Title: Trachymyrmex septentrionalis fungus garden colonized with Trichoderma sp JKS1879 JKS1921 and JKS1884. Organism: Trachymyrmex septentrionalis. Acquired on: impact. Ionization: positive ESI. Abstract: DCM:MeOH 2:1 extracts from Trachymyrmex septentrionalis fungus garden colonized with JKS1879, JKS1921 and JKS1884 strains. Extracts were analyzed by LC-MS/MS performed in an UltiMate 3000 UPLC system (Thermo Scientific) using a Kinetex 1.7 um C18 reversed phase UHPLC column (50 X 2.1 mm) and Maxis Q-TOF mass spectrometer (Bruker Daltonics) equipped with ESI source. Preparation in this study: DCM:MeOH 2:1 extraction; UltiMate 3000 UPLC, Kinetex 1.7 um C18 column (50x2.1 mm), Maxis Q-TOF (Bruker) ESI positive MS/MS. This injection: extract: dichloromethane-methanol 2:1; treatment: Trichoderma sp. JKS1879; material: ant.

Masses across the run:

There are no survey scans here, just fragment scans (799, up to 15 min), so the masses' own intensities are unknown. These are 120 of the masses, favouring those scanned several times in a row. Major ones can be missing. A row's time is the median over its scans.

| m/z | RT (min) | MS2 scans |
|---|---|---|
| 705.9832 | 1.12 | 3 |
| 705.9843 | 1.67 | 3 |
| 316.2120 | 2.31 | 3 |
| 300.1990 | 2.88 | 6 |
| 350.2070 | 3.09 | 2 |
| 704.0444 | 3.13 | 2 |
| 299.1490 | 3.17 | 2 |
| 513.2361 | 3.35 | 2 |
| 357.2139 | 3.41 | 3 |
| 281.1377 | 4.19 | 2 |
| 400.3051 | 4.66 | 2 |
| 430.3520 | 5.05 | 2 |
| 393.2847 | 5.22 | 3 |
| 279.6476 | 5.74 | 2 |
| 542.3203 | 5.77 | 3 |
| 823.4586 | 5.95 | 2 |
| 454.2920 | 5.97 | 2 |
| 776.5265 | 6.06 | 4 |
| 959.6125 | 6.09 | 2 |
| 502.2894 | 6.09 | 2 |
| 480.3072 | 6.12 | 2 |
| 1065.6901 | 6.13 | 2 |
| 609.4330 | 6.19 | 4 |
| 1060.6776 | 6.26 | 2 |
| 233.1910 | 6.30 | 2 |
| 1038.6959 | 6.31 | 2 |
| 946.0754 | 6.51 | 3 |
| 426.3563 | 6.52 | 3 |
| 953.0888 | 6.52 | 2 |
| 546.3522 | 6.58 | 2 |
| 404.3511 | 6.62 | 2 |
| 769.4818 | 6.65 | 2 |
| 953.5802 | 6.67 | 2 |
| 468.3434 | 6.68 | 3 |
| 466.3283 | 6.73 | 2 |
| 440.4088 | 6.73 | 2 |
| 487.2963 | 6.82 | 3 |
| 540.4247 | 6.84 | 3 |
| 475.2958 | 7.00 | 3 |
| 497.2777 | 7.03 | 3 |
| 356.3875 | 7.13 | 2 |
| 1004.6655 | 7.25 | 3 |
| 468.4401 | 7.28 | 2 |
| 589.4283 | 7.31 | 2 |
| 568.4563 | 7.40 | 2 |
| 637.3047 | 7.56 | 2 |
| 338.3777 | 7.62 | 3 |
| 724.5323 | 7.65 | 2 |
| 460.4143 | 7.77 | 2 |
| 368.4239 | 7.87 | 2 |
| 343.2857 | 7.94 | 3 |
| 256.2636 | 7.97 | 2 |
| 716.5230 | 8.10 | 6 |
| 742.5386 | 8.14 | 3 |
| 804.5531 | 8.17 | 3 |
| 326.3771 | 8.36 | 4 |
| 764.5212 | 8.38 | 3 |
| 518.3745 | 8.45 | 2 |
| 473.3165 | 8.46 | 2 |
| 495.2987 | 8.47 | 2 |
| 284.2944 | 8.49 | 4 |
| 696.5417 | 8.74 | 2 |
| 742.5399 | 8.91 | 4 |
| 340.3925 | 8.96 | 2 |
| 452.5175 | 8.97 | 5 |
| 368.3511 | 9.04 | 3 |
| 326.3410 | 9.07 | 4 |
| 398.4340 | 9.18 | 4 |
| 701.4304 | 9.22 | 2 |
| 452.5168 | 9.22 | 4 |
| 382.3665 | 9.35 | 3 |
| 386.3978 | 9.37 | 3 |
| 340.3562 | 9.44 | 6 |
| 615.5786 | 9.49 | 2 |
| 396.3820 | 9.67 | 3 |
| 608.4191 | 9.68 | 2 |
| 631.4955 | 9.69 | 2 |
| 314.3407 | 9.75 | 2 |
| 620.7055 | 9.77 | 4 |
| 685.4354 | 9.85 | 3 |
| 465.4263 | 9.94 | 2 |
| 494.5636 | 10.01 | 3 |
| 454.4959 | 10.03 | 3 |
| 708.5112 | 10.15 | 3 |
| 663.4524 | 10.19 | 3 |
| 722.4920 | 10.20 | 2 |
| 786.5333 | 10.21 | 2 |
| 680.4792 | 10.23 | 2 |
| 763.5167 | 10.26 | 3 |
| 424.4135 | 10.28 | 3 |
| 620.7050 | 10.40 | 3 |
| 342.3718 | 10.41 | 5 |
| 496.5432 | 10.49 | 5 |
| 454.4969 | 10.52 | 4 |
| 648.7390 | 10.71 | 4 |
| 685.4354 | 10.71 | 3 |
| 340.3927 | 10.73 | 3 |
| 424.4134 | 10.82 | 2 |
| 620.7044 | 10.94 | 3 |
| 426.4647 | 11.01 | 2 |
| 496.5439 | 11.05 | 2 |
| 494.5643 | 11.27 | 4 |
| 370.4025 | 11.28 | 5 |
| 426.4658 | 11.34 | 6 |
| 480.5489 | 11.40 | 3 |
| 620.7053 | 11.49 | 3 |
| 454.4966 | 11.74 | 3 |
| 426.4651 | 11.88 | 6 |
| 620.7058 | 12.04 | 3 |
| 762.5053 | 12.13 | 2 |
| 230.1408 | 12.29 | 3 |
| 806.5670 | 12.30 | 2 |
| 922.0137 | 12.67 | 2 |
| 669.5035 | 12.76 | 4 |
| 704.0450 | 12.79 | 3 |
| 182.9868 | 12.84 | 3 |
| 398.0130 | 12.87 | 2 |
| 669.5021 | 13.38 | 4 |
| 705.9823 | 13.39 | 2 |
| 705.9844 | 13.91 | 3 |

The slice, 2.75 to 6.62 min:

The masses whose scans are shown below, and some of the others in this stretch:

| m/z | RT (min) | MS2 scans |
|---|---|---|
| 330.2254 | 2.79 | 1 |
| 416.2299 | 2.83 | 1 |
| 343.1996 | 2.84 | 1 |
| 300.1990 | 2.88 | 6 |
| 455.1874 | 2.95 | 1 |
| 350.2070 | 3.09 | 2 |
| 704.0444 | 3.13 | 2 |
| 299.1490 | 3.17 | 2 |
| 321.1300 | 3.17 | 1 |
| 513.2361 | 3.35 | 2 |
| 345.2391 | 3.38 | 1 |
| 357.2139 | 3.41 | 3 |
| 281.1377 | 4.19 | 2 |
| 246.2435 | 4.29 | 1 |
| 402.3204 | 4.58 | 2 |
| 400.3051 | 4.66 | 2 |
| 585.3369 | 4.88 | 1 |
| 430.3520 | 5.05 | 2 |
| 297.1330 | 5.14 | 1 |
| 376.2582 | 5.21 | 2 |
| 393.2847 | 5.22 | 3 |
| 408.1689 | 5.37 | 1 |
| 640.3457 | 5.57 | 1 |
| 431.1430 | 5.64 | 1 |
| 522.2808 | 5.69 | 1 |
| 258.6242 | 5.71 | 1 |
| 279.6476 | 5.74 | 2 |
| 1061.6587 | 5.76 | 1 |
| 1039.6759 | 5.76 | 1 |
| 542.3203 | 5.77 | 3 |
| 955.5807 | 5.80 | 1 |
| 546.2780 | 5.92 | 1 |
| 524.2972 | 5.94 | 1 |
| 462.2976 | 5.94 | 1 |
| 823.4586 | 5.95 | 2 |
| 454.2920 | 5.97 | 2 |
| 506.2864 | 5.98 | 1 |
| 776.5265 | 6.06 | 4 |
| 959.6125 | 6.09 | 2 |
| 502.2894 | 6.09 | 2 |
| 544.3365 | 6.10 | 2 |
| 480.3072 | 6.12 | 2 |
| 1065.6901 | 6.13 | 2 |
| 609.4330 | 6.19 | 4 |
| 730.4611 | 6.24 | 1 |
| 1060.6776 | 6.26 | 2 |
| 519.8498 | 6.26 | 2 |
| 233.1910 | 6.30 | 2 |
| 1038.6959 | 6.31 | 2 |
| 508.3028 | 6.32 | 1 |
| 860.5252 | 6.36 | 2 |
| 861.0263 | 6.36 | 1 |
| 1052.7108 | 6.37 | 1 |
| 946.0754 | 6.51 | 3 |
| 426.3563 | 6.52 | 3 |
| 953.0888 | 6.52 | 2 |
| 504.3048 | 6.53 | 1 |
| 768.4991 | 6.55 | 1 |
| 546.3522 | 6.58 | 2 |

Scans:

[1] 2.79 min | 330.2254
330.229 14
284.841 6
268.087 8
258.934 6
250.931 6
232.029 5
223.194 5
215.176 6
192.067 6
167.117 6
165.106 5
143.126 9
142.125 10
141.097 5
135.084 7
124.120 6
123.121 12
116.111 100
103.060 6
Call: Ion formula probably C17H32NO5+. A better scan would help confirm this. Much of the strong signal is not assigned to this ion.

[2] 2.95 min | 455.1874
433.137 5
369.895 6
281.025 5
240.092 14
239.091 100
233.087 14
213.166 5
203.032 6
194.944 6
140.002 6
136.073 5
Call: Ion formula probably C20H32NaO10+. (p = 0.71).
Fragment ions: 239.091 C10H16NaO5+

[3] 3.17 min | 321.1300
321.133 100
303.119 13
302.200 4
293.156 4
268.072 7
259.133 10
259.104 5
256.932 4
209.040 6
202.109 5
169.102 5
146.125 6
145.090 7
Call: Ion formula probably C15H22NaO6+.

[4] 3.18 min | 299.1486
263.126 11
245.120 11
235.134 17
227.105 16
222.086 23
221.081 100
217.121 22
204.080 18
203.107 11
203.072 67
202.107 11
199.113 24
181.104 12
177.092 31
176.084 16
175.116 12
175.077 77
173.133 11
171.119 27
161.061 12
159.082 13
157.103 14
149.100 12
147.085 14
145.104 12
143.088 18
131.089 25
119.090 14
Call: Ion formula C15H23O6+; adduct and structure open. A better scan would help confirm this.

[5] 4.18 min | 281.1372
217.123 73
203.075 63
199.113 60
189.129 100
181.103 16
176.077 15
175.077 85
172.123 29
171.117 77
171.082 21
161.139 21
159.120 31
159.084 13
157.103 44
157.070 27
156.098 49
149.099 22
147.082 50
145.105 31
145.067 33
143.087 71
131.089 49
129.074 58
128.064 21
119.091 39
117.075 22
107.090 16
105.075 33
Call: Ion formula C15H21O5+; adduct and structure open. A better scan would help confirm this.

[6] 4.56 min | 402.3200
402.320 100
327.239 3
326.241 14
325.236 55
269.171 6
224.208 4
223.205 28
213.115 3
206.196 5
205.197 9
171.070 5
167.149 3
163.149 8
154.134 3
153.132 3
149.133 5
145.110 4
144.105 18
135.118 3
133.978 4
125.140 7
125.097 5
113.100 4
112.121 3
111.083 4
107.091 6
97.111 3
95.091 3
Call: By mass alone: 163.149 C12H19+, 149.133 C11H17+, 135.118 C10H15+, 125.097 C8H13O+.

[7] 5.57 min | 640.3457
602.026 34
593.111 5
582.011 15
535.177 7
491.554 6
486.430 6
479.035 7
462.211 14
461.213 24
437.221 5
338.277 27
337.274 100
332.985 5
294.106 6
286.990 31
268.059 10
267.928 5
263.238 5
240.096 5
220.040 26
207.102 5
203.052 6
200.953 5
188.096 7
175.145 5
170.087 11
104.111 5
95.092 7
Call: Ion formula probably C29H55NO12P+. A better scan would help confirm this.

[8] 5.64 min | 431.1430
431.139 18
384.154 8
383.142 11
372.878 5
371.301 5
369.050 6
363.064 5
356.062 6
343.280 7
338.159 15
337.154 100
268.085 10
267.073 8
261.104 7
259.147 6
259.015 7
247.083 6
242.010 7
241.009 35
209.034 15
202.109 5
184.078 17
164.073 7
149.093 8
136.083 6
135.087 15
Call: Tentatively bis(methylthio)silvatin, CSC1C(=O)N(C)C(Cc2ccc(OCC=C(C)C)cc2)(SC)C(=O)N1C or a related isomer (C20H28N2O3S2, [M+Na]+). (p = 0.61). Class: Carboxylic acids and derivatives.
Fragment ions: 149.093 C5H13N2O3+; 184.078 C7H15NNaOS+; 209.034 C10H6N2NaO2+; 241.009 C7H10N2NaO2S2+; 247.083 C11H19O2S2+; 259.015 C10H8N2NaO3S+; 261.104 C12H18N2NaOS+; 337.154 C18H22N2NaO3+ (C2H6S2 lost); 383.142 C19H24N2NaO3S+ (CH4S lost)

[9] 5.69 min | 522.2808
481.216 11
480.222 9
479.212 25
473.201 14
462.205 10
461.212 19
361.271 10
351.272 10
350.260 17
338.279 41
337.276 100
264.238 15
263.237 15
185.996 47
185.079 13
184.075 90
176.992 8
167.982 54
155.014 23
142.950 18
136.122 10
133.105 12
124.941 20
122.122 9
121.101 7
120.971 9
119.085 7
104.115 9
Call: Tentatively the lipid LPS 18:2 (C24H44NO9P, [M+H]+). (p = 0.58).
Fragment ions: 121.101 C9H13+; 184.075 C5H15NO4P+; 185.996 C6H5NO4P+; 263.237 C18H31O+; 337.276 C21H37O3+

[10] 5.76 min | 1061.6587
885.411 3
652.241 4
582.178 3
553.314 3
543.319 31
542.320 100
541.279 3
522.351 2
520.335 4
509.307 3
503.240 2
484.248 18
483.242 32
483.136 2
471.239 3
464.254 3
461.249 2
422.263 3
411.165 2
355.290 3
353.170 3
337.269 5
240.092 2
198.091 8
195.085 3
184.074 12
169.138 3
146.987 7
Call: Ion formula probably C50H90N10NaO13+. Another ion of the same compound would help confirm this. Much of the strong signal is not assigned to this ion.

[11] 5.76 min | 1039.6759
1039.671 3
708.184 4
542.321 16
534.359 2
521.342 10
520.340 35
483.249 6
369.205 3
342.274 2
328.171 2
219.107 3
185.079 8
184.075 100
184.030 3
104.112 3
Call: Ion formula probably C52H101N2O14P2+. (p = 0.78).
Fragment ions: 184.075 C5H15NO4P+; 1039.671 C52H101N2O14P2+ (precursor)

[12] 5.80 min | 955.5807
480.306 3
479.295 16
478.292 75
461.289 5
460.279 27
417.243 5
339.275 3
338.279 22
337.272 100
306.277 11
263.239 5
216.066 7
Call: Ion formula probably C46H89N2O14P2+. (p = 0.82). Class: Glycerophospholipids.
Fragment ions: 216.066 C12H10NO3+; 263.239 C18H31O+; 337.272 C16H37N2O5+

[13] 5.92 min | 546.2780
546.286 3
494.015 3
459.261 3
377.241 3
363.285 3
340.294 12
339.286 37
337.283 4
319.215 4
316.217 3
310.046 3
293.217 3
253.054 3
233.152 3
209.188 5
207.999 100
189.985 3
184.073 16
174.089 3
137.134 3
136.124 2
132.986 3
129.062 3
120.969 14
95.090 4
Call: Likely formula C24H46NO9P ([M+Na]+, ion C24H46NNaO9P+). (p = 0.90). Class: Glycerophospholipids. A better scan would help confirm this.
Fragment ions: 120.969 C2H2O4P+; 207.999 C3H8NNaO6P+; 546.286 C24H46NNaO9P+ (precursor)

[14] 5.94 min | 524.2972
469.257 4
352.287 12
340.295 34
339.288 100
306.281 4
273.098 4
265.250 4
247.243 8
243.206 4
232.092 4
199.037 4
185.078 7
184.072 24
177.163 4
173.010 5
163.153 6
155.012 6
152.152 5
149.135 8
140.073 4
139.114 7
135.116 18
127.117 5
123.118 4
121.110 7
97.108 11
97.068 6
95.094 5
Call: Appears at about the same time as scan 13, and together they fit one molecule, C24H46NO9P, as [M+Na]+ there and [M+H]+ here. That would make the ion C24H47NO9P+.

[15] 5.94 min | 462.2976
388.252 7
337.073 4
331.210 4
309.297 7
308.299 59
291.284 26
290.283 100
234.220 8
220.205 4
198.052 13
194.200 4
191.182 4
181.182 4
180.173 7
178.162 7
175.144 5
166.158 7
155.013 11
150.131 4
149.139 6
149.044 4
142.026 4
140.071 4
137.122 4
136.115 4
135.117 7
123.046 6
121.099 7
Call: Ion formula probably C23H45NO6P+. A better scan would help confirm this.

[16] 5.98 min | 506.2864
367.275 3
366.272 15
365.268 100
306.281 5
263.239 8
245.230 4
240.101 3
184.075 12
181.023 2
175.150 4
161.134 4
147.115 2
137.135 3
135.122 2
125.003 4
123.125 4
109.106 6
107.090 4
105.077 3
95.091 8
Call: Ion formula probably C24H45NO8P+. A better scan would help confirm this.

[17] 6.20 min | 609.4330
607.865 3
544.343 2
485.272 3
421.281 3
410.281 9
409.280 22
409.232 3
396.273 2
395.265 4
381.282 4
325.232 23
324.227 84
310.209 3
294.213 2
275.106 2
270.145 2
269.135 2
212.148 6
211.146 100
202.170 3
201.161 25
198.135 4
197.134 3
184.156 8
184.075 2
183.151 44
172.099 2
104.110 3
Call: Likely formula C31H56N6O6 ([M+H]+, ion C31H57N6O6+). (p = 0.81).
Ranked candidates for C31H56N6O6 [M+H]+: CCC(C)C(NC(=O)C1CCCN1)C(=O)NC(CC(C)C)C(=O)NC(C)(C)C(=O)N1CCCC1C(=O)NC(CO)C(C)C 0.12; something else 0.88
Fragment ions: 183.151 C10H19N2O+; 201.161 C10H21N2O2+; 211.146 C11H19N2O2+; 409.280 C16H37N6O6+

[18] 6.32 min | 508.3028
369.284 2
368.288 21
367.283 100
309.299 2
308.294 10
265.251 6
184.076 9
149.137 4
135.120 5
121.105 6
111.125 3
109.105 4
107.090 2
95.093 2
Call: Ion formula probably C24H47NO8P+. A better scan would help confirm this.

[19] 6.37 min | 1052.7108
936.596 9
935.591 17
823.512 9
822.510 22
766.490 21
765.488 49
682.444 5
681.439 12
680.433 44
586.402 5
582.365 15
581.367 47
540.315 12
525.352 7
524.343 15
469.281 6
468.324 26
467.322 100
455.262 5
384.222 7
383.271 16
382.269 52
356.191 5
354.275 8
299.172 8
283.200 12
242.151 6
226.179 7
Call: Tentatively CCCCCCCC(=O)NC(C)(CC)C(=O)NCC(=O)NC(C(=O)NC(C)(C)C(=O)NCC(=O)NCC(=O)NC(C(=O)NC(C)(C)C(=O)NCC(=O)NC(C(=O)NC(CO)CC(C)C)C(C)CC)C(C)C)C(C)C or a related isomer (C51H93N11O12, [M+H]+). (p = 0.52). Class: Polypeptides.
Ranked candidates for C51H93N11O12 [M+H]+: CCCCCCCC(=O)NC(C)(CC)C(=O)NCC(=O)NC(C(=O)NC(C)(C)C(=O)NCC(=O)NCC(=O)NC(C(=O)NC(C)(C)C(=O)NCC(=O)NC(C(=O)NC(CO)CC(C)C)C(C)CC)C(C)C)C(C)C 0.31; Hypocrin NPDG G, CCCCCCCC(=O)NC(C)(C)C(=O)NCC(=O)NC(CC(C)C)C(=O)NC(C)(C)C(=O)NCC(=O)NCC(=O)NC(C(=O)NC(C)(C)C(=O)NCC(=O)NC(C(=O)NC(CO)CC(C)C)C(C)CC)C(C)C 0.04; something else 0.65
Fragment ions: 226.179 C9H20N7+; 242.151 C11H20N3O3+; 283.200 C11H23N8O+; 354.275 C15H32N9O+; 356.191 C10H26N7O7+; 384.222 C12H30N7O7+; 680.433 C28H58N9O10+; 765.488 C32H65N10O11+; 936.596 C44H78N11O11+

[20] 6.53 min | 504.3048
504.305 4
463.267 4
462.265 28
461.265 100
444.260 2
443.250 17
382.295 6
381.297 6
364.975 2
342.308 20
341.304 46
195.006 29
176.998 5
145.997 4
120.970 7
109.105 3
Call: Tentatively the lipid LPE 18:0 (C23H48NO7P, [M+Na]+). A better scan would help confirm this. (p = 0.52).
Fragment ions: 120.970 C2H2O4P+; 382.295 C20H41NNaO4+; 461.265 C21H43NaO7P+ (C2H5N lost); 504.305 C23H48NNaO7P+ (precursor)

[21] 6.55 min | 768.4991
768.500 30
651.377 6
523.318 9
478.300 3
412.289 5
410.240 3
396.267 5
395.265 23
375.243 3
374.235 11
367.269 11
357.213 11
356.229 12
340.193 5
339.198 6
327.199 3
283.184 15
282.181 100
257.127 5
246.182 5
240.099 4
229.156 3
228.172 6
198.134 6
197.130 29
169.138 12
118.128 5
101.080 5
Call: Ion formula probably C36H66N9O9+. (p = 0.55).
Fragment ions: 197.130 C10H17N2O2+; 228.172 C11H22N3O2+; 246.182 C11H24N3O3+; 339.198 C22H27O3+; 340.193 C21H26NO3+; 367.269 C14H35N6O5+; 651.377 C31H51N6O9+; 768.500 C36H66N9O9+ (precursor)

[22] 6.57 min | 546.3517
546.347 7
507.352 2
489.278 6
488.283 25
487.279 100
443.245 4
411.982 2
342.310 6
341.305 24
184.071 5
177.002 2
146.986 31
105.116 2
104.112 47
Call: Ion formula C26H54NNaO7P+; adduct and structure open. A better scan would help confirm this.

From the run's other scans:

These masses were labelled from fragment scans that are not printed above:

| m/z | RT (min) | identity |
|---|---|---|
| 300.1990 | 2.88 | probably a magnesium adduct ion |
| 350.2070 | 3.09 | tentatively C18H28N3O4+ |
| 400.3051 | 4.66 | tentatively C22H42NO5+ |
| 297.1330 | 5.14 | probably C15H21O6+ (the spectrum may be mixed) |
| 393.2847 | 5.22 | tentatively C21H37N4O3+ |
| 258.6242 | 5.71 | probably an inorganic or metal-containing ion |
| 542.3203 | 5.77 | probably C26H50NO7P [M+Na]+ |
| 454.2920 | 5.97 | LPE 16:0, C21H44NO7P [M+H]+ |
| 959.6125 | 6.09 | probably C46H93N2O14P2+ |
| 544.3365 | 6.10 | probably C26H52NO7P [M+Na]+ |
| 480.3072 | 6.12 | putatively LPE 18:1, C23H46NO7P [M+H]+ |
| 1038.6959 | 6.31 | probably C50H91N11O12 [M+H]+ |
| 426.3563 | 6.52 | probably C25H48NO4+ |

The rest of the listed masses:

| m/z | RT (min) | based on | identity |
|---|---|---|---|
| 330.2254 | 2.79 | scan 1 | tentatively C17H32NO5+ (the spectrum may be mixed) |
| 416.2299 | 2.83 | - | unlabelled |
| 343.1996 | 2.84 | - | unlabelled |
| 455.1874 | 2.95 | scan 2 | tentatively C20H32NaO10+ |
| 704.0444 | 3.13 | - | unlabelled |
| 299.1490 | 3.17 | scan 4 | probably C15H23O6+ |
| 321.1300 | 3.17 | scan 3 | tentatively C15H22NaO6+ |
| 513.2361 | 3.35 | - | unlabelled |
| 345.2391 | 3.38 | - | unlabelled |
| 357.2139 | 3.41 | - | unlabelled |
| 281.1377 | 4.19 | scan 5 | probably C15H21O5+ |
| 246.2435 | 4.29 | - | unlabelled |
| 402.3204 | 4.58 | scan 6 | unlabelled |
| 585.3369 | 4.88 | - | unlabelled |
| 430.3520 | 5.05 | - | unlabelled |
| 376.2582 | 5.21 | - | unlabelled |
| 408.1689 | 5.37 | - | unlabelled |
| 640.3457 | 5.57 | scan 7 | tentatively C29H55NO12P+ |
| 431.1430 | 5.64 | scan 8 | tentatively bis(methylthio)silvatin or an isomer, C20H28N2O3S2 [M+Na]+ |
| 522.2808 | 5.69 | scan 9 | tentatively LPS 18:2, C24H44NO9P [M+H]+ |
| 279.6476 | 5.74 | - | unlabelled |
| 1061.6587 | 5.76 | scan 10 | tentatively C50H90N10NaO13+ (the spectrum may be mixed) |
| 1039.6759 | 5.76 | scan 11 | tentatively C52H101N2O14P2+ |
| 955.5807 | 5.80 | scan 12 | tentatively C46H89N2O14P2+ |
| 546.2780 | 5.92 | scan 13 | probably C24H46NO9P [M+Na]+ |
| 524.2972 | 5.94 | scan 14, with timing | probably [M+H]+ of the molecule that gives 546.2780 (C24H46NO9P) |
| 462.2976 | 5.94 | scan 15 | tentatively C23H45NO6P+ |
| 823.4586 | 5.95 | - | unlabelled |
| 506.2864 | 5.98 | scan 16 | tentatively C24H45NO8P+ |
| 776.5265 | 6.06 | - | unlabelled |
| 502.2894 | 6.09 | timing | probably [M+Na]+ of the molecule that gives 480.3072 (putatively LPE 18:1) |
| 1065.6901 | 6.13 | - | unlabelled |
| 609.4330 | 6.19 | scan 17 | probably C31H56N6O6 [M+H]+ |
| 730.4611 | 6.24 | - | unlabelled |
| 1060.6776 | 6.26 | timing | probably [M+Na]+ of the molecule that gives 1038.6959 (C50H91N11O12) |
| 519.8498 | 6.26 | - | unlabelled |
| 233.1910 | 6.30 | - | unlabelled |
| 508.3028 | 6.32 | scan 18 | tentatively C24H47NO8P+ |
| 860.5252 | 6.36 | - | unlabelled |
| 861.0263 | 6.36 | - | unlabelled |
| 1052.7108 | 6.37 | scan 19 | tentatively CCCCCCCC(=O)NC(C)(CC)C(=O)NCC(=O)NC(C(=O)NC(C)(C)C(=O)NCC(=O)NCC(=O)NC(C(=O)NC(C)(C)C(=O)NCC(=O)NC(C(=O)NC(CO)CC(C)C)C(C)CC)C(C)C)C(C)C or an isomer, C51H93N11O12 [M+H]+ |
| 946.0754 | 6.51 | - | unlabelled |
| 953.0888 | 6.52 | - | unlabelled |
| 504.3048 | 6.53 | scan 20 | tentatively LPE 18:0, C23H48NO7P [M+Na]+ |
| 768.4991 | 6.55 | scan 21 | tentatively C36H66N9O9+ |
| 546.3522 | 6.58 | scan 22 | probably C26H54NNaO7P+ |

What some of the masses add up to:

- At 5.92 min, 2 masses probably come from one molecule, C24H46NO9P: 546.2780 [M+Na]+ and 524.2972 [M+H]+.
- At 6.12 min, 2 masses probably come from one molecule, putatively LPE 18:1 (C23H46NO7P): 480.3072 [M+H]+ and 502.2894 [M+Na]+.
- At 6.31 min, 2 masses probably come from one molecule, C50H91N11O12: 1038.6959 [M+H]+ and 1060.6776 [M+Na]+.